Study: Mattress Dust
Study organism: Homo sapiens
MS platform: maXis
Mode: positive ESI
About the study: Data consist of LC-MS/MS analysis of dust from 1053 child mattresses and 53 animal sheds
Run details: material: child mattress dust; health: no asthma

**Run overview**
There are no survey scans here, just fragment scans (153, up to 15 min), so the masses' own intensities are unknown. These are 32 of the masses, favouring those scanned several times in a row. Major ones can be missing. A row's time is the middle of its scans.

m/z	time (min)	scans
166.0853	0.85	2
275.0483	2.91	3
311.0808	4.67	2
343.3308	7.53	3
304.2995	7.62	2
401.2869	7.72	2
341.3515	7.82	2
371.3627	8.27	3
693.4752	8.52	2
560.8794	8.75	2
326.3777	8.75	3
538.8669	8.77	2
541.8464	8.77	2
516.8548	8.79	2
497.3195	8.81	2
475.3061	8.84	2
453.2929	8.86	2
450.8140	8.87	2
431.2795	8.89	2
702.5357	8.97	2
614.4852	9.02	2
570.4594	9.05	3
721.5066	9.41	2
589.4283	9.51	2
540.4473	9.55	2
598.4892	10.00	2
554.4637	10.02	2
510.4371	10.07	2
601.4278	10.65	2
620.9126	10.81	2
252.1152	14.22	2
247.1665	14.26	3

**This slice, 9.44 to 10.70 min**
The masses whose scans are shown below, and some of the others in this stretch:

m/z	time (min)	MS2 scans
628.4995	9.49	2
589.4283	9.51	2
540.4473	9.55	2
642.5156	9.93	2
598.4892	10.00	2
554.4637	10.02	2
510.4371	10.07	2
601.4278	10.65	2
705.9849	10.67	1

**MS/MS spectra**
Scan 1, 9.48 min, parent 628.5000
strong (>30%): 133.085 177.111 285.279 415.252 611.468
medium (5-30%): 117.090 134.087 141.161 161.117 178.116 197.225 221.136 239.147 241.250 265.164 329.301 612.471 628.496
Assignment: Assigned ions: 611.468 C32H67O10+, 415.252 C18H39O10+, 329.301 C20H41O3+, 285.279 C18H37O2+, 265.164 C12H25O6+, 197.225 C14H29+. C32H70NO10+; most likely C32H66O10 as [M+NH4]+. No structure assigned. (p = 0.99). Class: Organooxygen compounds.
Candidates for C32H66O10 [M+NH4]+, with the chance of each: 0.49 CCCCCCCCCCCCCCOCCOCCOCCOCCOCCOCCOCCOCCOCCO; 0.51 other

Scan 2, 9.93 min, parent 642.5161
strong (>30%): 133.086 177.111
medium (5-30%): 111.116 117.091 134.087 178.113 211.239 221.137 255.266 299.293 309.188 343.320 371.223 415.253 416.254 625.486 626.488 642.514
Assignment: C33H72NO10+; most likely C33H68O10 as [M+NH4]+. No structure assigned. (p = 0.99). Class: Organooxygen compounds.
Candidates for C33H68O10 [M+NH4]+, with the chance of each: 0.45 CCCCCCCCCCCCCCCOCCOCCOCCOCCOCCOCCOCCOCCOCCO; 0.55 other

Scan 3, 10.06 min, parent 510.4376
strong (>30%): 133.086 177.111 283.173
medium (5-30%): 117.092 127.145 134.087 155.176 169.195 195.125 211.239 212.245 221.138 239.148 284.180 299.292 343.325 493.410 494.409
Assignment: C27H60NO7+; most likely C27H56O7 as [M+NH4]+. No structure assigned. (p = 0.96). Class: Organooxygen compounds.
Candidates for C27H56O7 [M+NH4]+, with the chance of each: 0.45 CCCCCCCCCCCCCCCOCCOCCOCCOCCOCCOCCO; 0.55 other

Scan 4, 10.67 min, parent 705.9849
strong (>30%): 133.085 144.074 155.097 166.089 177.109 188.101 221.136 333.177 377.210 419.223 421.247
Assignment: Ion C18H21BrF3KN5O14+; neutral C18H21BrF3N5O14, RDBE 9; structure open.

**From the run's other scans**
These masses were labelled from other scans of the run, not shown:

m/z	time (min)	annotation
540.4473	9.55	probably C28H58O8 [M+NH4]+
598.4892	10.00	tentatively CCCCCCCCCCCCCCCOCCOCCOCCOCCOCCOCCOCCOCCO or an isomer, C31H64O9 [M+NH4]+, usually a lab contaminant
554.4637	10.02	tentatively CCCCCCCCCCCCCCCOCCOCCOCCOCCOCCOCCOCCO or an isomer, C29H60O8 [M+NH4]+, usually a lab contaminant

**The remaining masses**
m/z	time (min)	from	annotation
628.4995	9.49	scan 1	probably C32H66O10 [M+NH4]+
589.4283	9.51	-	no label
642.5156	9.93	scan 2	probably C33H68O10 [M+NH4]+, in a PEG-type series, so probably a contaminant
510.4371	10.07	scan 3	probably C27H56O7 [M+NH4]+, in a PEG-type series, so probably a contaminant
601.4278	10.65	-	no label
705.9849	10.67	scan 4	C18H21BrF3KN5O14+